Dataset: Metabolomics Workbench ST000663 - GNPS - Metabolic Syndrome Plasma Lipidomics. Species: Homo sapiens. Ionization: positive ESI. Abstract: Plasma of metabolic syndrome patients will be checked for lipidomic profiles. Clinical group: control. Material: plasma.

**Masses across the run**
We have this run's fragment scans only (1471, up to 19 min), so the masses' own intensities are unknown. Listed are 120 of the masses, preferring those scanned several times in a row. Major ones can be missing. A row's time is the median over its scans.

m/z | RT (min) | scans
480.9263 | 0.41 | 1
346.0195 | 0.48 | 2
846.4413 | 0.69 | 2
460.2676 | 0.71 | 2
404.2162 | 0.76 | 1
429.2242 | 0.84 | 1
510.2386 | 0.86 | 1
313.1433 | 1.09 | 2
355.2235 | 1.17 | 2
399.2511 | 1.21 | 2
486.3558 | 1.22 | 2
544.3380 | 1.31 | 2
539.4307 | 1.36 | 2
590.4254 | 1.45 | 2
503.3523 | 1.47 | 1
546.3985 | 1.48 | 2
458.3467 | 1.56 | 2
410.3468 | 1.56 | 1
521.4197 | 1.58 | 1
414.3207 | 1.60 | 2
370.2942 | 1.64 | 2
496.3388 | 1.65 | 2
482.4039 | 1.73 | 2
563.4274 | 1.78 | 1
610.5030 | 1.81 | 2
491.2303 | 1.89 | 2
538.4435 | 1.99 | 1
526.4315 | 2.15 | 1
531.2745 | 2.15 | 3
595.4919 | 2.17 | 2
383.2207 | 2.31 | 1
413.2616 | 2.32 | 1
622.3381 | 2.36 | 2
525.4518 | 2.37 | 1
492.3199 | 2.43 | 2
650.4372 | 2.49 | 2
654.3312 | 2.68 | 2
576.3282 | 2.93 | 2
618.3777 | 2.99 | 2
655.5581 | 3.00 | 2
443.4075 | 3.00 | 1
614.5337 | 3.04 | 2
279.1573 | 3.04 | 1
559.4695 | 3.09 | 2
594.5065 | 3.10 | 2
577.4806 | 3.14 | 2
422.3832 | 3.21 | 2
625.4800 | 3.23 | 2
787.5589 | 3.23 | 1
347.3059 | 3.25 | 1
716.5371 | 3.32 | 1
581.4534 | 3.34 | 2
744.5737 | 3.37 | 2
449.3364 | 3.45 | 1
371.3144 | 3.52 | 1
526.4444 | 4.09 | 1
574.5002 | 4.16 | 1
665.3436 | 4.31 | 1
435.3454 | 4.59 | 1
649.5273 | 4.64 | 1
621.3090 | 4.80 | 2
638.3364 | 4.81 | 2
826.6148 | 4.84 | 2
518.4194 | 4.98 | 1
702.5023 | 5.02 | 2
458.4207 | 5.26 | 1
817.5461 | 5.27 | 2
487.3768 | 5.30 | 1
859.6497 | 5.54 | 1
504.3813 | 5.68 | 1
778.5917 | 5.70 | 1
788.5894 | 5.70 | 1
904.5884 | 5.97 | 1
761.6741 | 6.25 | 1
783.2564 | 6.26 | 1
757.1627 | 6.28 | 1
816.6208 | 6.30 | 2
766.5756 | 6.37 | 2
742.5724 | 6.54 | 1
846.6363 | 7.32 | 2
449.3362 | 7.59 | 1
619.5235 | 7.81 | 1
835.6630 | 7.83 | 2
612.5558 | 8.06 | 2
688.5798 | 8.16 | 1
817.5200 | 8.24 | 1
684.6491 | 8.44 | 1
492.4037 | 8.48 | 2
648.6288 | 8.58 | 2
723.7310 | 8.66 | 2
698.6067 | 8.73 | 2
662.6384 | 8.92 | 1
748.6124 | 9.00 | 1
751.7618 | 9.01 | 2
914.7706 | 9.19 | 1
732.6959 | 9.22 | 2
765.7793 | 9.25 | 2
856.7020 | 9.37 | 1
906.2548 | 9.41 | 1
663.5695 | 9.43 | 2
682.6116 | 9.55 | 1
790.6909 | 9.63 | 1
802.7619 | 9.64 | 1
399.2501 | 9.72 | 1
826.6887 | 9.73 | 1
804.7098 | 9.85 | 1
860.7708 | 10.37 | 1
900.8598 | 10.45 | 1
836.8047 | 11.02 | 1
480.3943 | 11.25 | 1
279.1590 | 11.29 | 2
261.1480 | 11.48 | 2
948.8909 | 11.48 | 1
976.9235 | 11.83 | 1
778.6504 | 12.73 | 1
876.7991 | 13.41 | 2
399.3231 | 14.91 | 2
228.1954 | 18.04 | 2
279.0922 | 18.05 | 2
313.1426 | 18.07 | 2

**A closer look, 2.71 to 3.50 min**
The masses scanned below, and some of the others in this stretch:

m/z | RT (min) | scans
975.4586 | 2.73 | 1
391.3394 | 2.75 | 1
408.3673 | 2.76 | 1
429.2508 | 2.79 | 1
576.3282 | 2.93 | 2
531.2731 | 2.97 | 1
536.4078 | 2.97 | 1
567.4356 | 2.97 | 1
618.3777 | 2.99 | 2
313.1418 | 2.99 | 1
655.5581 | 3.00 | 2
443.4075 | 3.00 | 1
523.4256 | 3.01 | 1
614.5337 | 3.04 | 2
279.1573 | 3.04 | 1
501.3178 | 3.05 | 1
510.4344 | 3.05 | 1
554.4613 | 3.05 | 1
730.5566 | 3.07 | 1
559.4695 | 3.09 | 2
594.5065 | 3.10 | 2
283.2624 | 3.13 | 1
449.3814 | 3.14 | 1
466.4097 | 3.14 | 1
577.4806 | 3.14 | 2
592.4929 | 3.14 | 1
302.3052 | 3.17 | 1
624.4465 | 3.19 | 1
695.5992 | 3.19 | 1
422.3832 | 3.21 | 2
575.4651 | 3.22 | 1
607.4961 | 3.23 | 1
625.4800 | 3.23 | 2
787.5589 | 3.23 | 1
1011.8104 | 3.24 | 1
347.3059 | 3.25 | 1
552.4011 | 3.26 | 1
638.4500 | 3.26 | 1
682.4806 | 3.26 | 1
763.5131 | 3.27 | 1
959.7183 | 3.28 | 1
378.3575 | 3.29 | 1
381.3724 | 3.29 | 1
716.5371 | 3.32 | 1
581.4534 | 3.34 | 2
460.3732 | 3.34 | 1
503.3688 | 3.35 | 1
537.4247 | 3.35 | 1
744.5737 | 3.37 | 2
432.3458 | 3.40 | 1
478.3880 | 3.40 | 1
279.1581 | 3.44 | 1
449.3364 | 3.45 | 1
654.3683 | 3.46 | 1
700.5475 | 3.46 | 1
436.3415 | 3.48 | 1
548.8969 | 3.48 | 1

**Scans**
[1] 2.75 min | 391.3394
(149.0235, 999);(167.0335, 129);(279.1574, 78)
Best ion formula, uncertain: C22H47O5+. This ion alone may not settle the call.

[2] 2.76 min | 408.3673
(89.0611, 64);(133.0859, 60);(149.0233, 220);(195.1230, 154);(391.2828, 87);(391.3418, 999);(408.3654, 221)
[M+NH4]+ of C22H46O5; a weak lead is 2-[2-[2-(2-tetradecoxyethoxy)ethoxy]ethoxy]ethanol, CCCCCCCCCCCCCCOCCOCCOCCOCCO or something close to it. Estimated probability 0.62. Class: Organooxygen compounds.
Fragment ions:
  195.1230: C8H19O5+
  391.3418: C22H47O5+ (loss of NH3)
  408.3654: C22H50NO5+ (precursor)

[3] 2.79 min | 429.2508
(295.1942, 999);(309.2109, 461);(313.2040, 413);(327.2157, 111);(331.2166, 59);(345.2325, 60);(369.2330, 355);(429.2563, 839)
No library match. Ranked ion formulas (unconfirmed): C19H43O6P2+, score 0.16.

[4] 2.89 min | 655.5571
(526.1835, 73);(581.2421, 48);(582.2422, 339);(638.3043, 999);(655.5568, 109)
Best ion formula, uncertain: C38H75N2O6+. This ion alone may not settle the call. Much of the strong signal is not assigned to this ion.

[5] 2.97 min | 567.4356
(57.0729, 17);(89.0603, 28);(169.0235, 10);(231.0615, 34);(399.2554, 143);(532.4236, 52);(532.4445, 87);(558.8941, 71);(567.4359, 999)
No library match. No confident formula. Small ions: 169.0235 C6H5N2O4+, 89.0603 C4H9O2+. Possible markers: 89.0603 (polyethylene glycol unit).

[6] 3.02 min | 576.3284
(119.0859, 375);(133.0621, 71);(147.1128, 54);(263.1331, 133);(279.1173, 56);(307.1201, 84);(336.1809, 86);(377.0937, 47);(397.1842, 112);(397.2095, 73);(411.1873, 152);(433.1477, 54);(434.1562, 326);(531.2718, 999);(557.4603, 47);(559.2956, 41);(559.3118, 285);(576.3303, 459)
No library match. No confident formula. Mass differences fit C2H7N to 531.2718. Small ions: 147.1128 C6H15N2O2+, 119.0859 C9H11+.

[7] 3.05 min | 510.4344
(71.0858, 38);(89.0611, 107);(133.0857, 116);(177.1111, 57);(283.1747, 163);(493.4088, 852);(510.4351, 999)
Likely formula C27H56O7 ([M+NH4]+, ion C27H60NO7+). Estimated probability 0.96. Class: Organooxygen compounds.
Fragment ions:
  71.0858: C5H11+
  283.1747: C12H27O7+
  493.4088: C27H57O7+ (loss of NH3)
  510.4351: C27H60NO7+ (precursor)
Possible structures for C27H56O7 [M+NH4]+ (probability):
  CCCCCCCCCCCCCCCOCCOCCOCCOCCOCCOCCO 51%
  something else 49%

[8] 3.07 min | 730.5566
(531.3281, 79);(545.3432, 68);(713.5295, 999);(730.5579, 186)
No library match. Ranked ion formulas (unconfirmed): C39H76N3O9+, score 0.43; C42H77NNaO7+, score 0.18. Mass differences fit NH3 to 713.5295.

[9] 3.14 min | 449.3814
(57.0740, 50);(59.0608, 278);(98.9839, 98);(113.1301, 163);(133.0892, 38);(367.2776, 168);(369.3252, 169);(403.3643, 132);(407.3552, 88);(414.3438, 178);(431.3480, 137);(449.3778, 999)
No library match. No confident formula. Mass differences fit H2O + NH3 to 414.3438. Small ions: 59.0608 C2H7N2+.

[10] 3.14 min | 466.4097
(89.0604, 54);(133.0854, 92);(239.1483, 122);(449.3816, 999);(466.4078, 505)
[M+NH4]+ of C25H52O6; a weak lead is CCCCCCCCCCCCCCCOCCOCCOCCOCCOCCO or something close to it. Estimated probability 0.59. Class: Organooxygen compounds.
Fragment ions:
  239.1483: C10H23O6+
  449.3816: C25H53O6+ (loss of NH3)
  466.4078: C25H56NO6+ (precursor)

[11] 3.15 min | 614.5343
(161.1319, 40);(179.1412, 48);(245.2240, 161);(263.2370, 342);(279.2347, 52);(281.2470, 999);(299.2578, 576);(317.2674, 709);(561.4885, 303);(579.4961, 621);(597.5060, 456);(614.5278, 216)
Composition C36H72NO6+; not identified further. Estimated probability 0.95.
Fragment ions:
  161.1319: C12H17+
  263.2370: C18H31O+
  281.2470: C18H33O2+
  299.2578: C18H35O3+
  317.2674: C18H37O4+
  561.4885: C36H65O4+ (loss of 2 H2O + NH3)
  579.4961: C36H67O5+ (loss of H2O + NH3)
  597.5060: C36H69O6+ (loss of NH3)
  614.5278: C36H72NO6+ (precursor)

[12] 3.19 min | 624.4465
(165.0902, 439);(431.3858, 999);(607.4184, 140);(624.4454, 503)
Likely formula C35H58O8 ([M+NH4]+, ion C35H62NO8+). Estimated probability 1.00. Class: Prenol lipids.
Fragment ions:
  165.0902: C10H13O2+
  431.3858: C29H51O2+ (loss of C6H11NO6)
  607.4184: C35H59O8+ (loss of NH3)
  624.4454: C35H62NO8+ (precursor)
Possible structures for C35H58O8 [M+NH4]+ (probability):
  Cc1c(C)c2c(c(C)c1OC1OC(C(=O)O)C(O)C(O)C1O)CCC(C)(CCCC(C)CCCC(C)CCCC(C)C)O2 (in silico) 23%
  something else 77%

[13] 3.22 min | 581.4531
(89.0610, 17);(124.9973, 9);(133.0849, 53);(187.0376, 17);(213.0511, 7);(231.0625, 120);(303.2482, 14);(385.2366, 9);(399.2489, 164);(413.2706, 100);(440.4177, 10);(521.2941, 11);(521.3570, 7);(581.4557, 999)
Best ion formula, uncertain: C36H62NaO4+. This ion alone may not settle the call. Estimated probability 0.74.
Fragment ions:
  213.0511: C11H10NaO3+
  231.0625: C11H12NaO4+
  385.2366: C22H34NaO4+ (loss of C14H28)
  399.2489: C23H36NaO4+ (loss of C13H26)
  581.4557: C36H62NaO4+ (precursor)

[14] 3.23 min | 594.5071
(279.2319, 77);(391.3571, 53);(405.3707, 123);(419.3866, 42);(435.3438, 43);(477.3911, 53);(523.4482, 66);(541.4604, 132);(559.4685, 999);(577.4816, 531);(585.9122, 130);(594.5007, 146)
Likely formula C36H64O5 ([M+NH4]+, ion C36H68NO5+). Estimated probability 0.86.
Fragment ions:
  279.2319: C18H31O2+
  391.3571: C26H47O2+
  405.3707: C27H49O2+ (loss of C9H19NO3)
  419.3866: C28H51O2+ (loss of C8H17NO3)
  477.3911: C30H53O4+ (loss of C6H15NO)
  523.4482: C36H59O2+
  541.4604: C36H61O3+ (loss of 2 H2O + NH3)
  559.4685: C36H63O4+ (loss of H2O + NH3)
  577.4816: C36H65O5+ (loss of NH3)

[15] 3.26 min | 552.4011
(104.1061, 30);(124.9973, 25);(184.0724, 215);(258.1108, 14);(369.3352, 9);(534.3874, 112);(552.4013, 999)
LPC 20:0, C28H58NO7P, [M+H]+; lysophosphatidylcholine by its class-specific fragments.
Fragment ions:
  104.1061: C5H14NO+
  184.0724: C5H15NO4P+
  369.3352: C23H45O3+ (loss of C5H14NO4P)
  552.4013: C28H59NO7P+ (precursor)

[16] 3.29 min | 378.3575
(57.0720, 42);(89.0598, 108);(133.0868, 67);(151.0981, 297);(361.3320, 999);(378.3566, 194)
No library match. No confident formula. Mass differences fit NH3 to 361.3320. Small ions: 89.0598 C4H9O2+.

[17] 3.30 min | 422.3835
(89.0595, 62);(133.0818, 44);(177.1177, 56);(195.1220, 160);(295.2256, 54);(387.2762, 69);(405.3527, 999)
Best ion formula, uncertain: C23H52NO5+. A better scan would help confirm this.

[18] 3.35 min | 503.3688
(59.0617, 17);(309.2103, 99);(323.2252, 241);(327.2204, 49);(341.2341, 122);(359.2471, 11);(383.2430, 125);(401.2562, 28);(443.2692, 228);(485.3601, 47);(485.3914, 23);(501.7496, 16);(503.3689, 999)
Best ion formula, uncertain: C29H52NaO5+. This ion alone may not settle the call.

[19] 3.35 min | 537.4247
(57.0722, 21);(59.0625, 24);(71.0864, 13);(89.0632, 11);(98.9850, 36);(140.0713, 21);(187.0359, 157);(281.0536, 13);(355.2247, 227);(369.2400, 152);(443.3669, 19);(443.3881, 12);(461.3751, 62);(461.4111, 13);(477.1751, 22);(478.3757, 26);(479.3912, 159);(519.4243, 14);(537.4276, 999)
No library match. No confident formula. Small ions: 140.0713 C7H10NO2+, 71.0864 C5H11+.

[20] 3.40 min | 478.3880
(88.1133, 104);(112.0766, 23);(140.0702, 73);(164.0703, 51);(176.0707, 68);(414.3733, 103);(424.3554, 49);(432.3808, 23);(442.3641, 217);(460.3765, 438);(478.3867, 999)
Composition C29H52NO4+; not identified further. Estimated probability 0.99.
Fragment ions:
  112.0766: C6H10NO+
  140.0702: C7H10NO2+
  164.0703: C9H10NO2+
  176.0707: C10H10NO2+
  414.3733: C28H48NO+ (loss of CH2O2 + H2O)
  424.3554: C29H46NO+ (loss of 3 H2O)
  432.3808: C28H50NO2+ (loss of CH2O2)
  460.3765: C29H50NO3+ (loss of H2O)
  478.3867: C29H52NO4+ (precursor)

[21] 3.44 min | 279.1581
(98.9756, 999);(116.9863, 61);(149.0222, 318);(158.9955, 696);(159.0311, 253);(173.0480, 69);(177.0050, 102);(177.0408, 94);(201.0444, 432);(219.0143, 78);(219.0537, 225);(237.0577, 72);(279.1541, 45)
Probably not a sample metabolite as such: calcium adduct ion, CaC10H27N2O4+. Estimated probability 0.73.

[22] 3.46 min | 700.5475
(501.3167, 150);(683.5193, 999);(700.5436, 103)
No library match. Ranked ion formulas (unconfirmed): C36H79NO9P+, score 0.14; C41H75NNaO6+, score 0.13. Mass differences fit NH3 to 683.5193.

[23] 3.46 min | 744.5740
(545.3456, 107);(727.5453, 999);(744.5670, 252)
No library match. Ranked ion formulas (unconfirmed): C40H78N3O9+, score 0.20; C43H79NNaO7+, score 0.13; C38H83NO10P+, score 0.11. Mass differences fit NH3 to 727.5453.

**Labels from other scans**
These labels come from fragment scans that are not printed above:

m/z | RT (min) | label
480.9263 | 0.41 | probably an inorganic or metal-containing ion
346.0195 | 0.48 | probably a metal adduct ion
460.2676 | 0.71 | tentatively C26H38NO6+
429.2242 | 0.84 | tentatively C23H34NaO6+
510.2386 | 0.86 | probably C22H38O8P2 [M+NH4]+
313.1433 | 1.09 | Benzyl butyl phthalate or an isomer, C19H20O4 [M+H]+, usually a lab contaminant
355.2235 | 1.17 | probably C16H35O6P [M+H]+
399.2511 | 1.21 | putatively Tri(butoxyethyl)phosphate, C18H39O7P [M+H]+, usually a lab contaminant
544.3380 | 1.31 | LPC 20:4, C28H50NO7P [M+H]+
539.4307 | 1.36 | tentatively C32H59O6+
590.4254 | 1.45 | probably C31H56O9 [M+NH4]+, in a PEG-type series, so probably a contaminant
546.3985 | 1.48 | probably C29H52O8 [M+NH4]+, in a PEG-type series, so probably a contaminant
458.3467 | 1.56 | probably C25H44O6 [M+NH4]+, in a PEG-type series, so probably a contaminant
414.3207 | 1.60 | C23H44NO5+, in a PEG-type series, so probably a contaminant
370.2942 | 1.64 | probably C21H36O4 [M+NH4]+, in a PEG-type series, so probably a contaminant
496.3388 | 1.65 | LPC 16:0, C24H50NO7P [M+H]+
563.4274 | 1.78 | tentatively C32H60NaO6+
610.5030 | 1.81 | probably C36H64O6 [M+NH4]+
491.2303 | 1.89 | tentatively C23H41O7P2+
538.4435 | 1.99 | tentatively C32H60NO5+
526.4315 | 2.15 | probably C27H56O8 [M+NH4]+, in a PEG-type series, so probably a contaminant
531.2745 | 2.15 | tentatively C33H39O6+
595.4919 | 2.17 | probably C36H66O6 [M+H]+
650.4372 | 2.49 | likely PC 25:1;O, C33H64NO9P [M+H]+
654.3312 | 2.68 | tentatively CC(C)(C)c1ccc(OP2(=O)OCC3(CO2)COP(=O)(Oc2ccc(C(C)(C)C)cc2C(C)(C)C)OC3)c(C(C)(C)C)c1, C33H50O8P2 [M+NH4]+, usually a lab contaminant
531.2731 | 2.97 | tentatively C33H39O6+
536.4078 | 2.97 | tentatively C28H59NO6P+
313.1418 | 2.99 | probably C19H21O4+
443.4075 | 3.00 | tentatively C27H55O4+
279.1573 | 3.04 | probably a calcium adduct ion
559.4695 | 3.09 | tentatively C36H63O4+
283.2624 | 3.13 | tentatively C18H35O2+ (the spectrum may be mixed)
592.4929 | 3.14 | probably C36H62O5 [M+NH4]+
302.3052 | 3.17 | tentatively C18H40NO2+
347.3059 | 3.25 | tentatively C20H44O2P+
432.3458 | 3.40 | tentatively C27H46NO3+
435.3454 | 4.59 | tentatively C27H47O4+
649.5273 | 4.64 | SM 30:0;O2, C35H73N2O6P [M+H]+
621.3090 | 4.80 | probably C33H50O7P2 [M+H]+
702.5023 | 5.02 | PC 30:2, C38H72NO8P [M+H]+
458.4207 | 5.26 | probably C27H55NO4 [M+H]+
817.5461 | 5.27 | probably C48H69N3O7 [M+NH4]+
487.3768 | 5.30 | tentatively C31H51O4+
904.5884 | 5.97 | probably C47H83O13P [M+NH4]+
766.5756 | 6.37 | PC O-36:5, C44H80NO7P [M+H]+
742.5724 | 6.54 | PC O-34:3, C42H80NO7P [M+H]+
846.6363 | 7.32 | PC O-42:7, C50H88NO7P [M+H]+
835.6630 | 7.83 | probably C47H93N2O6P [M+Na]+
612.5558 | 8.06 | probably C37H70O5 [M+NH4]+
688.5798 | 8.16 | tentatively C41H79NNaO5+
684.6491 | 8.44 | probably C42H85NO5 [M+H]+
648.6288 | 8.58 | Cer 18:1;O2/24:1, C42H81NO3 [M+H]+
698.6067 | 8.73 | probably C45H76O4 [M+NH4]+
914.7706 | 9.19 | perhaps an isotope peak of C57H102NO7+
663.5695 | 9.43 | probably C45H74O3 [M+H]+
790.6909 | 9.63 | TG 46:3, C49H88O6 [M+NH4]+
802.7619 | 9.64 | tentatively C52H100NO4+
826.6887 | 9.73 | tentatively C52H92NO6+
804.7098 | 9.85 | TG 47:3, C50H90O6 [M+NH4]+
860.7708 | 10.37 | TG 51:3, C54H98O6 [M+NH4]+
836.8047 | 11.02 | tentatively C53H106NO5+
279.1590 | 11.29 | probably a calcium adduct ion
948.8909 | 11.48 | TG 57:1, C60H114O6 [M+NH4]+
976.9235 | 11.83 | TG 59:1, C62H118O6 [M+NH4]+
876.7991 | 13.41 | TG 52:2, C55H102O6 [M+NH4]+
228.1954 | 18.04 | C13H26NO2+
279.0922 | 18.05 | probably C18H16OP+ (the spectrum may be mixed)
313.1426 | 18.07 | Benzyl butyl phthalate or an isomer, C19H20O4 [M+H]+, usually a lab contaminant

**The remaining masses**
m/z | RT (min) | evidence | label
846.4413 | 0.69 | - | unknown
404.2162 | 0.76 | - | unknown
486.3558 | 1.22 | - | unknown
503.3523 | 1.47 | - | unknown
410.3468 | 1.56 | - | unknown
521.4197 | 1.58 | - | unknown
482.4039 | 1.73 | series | probably a PEG-type polymer or detergent, in a series 44.026 Da apart in neutral mass
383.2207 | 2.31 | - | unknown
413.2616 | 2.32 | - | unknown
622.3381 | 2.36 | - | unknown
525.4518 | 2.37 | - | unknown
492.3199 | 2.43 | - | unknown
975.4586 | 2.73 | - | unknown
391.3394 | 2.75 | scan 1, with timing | probably [M+H]+ of the molecule that gives 408.3673 (C22H46O5), usually a lab contaminant
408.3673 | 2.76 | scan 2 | tentatively 2-[2-[2-(2-tetradecoxyethoxy)ethoxy]ethoxy]ethanol or an isomer, C22H46O5 [M+NH4]+, usually a lab contaminant
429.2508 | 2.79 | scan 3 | unknown
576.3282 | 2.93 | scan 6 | unknown
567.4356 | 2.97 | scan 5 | unknown
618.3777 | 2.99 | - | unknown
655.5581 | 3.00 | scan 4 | tentatively C38H75N2O6+ (the spectrum may be mixed)
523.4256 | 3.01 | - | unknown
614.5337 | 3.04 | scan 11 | C36H72NO6+
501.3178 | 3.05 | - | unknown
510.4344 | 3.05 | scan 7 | probably C27H56O7 [M+NH4]+, in a PEG-type series, so probably a contaminant
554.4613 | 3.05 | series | probably a PEG-type polymer or detergent, in a series 44.026 Da apart in neutral mass
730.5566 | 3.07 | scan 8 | unknown
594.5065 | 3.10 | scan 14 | probably C36H64O5 [M+NH4]+
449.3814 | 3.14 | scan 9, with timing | probably [M+H]+ of the molecule that gives 466.4097 (tentatively CCCCCCCCCCCCCCCOCCOCCOCCOCCOCCO or an isomer), usually a lab contaminant
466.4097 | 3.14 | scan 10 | tentatively CCCCCCCCCCCCCCCOCCOCCOCCOCCOCCO or an isomer, C25H52O6 [M+NH4]+, usually a lab contaminant
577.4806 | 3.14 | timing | probably [M+H]+ of the molecule that gives 594.5065 (C36H64O5)
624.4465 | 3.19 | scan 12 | probably C35H58O8 [M+NH4]+
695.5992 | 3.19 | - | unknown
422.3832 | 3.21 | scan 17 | tentatively C23H52NO5+, in a PEG-type series, so probably a contaminant
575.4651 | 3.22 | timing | probably [M+H]+ of the molecule that gives 592.4929 (C36H62O5)
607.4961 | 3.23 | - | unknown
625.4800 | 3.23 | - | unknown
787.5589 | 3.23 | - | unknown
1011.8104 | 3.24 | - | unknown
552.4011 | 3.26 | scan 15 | LPC 20:0, C28H58NO7P [M+H]+
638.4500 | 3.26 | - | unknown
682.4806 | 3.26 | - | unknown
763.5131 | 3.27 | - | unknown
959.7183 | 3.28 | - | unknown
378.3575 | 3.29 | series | probably a PEG-type polymer or detergent, in a series 44.026 Da apart in neutral mass
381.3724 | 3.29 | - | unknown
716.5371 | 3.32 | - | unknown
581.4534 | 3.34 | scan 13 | tentatively C36H62NaO4+
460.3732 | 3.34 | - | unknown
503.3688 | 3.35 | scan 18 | tentatively C29H52NaO5+
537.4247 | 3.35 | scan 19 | unknown
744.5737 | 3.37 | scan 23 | unknown
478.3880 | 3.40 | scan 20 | C29H52NO4+
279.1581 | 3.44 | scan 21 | probably a calcium adduct ion
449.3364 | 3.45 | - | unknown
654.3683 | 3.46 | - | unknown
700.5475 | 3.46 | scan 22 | unknown
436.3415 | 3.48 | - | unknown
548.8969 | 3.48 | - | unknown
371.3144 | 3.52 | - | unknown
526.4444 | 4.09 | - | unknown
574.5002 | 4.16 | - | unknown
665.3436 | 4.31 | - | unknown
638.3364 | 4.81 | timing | probably [M+NH4]+ of the molecule that gives 621.3090 (C33H50O7P2)
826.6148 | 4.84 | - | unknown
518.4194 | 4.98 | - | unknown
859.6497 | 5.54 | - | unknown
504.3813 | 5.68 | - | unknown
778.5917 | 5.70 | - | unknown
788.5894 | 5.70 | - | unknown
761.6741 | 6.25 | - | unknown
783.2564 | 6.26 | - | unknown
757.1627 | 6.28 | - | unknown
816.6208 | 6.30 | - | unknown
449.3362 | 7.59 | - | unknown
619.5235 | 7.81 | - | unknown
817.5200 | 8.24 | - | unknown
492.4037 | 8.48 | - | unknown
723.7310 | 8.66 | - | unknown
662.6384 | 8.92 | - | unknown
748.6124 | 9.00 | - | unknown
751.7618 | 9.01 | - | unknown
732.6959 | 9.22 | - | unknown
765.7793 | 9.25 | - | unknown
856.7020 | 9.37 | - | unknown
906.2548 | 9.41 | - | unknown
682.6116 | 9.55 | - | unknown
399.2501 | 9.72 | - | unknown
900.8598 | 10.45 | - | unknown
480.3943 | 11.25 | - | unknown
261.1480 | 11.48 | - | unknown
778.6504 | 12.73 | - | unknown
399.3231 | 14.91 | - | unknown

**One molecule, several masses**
- At 2.76 min, 2 masses probably come from one molecule, tentatively 2-[2-[2-(2-tetradecoxyethoxy)ethoxy]ethoxy]ethanol or an isomer (C22H46O5), usually a lab contaminant: 408.3673 [M+NH4]+ and 391.3394 [M+H]+.
- At 3.10 min, 2 masses probably come from one molecule, C36H64O5: 594.5065 [M+NH4]+ and 577.4806 [M+H]+.
- At 3.14 min, 2 masses probably come from one molecule, tentatively CCCCCCCCCCCCCCCOCCOCCOCCOCCOCCO or an isomer (C25H52O6), usually a lab contaminant: 466.4097 [M+NH4]+ and 449.3814 [M+H]+.
- At 3.14 min, 2 masses probably come from one molecule, C36H62O5: 592.4929 [M+NH4]+ and 575.4651 [M+H]+.
- At 4.80 min, 2 masses probably come from one molecule, C33H50O7P2: 621.3090 [M+H]+ and 638.3364 [M+NH4]+.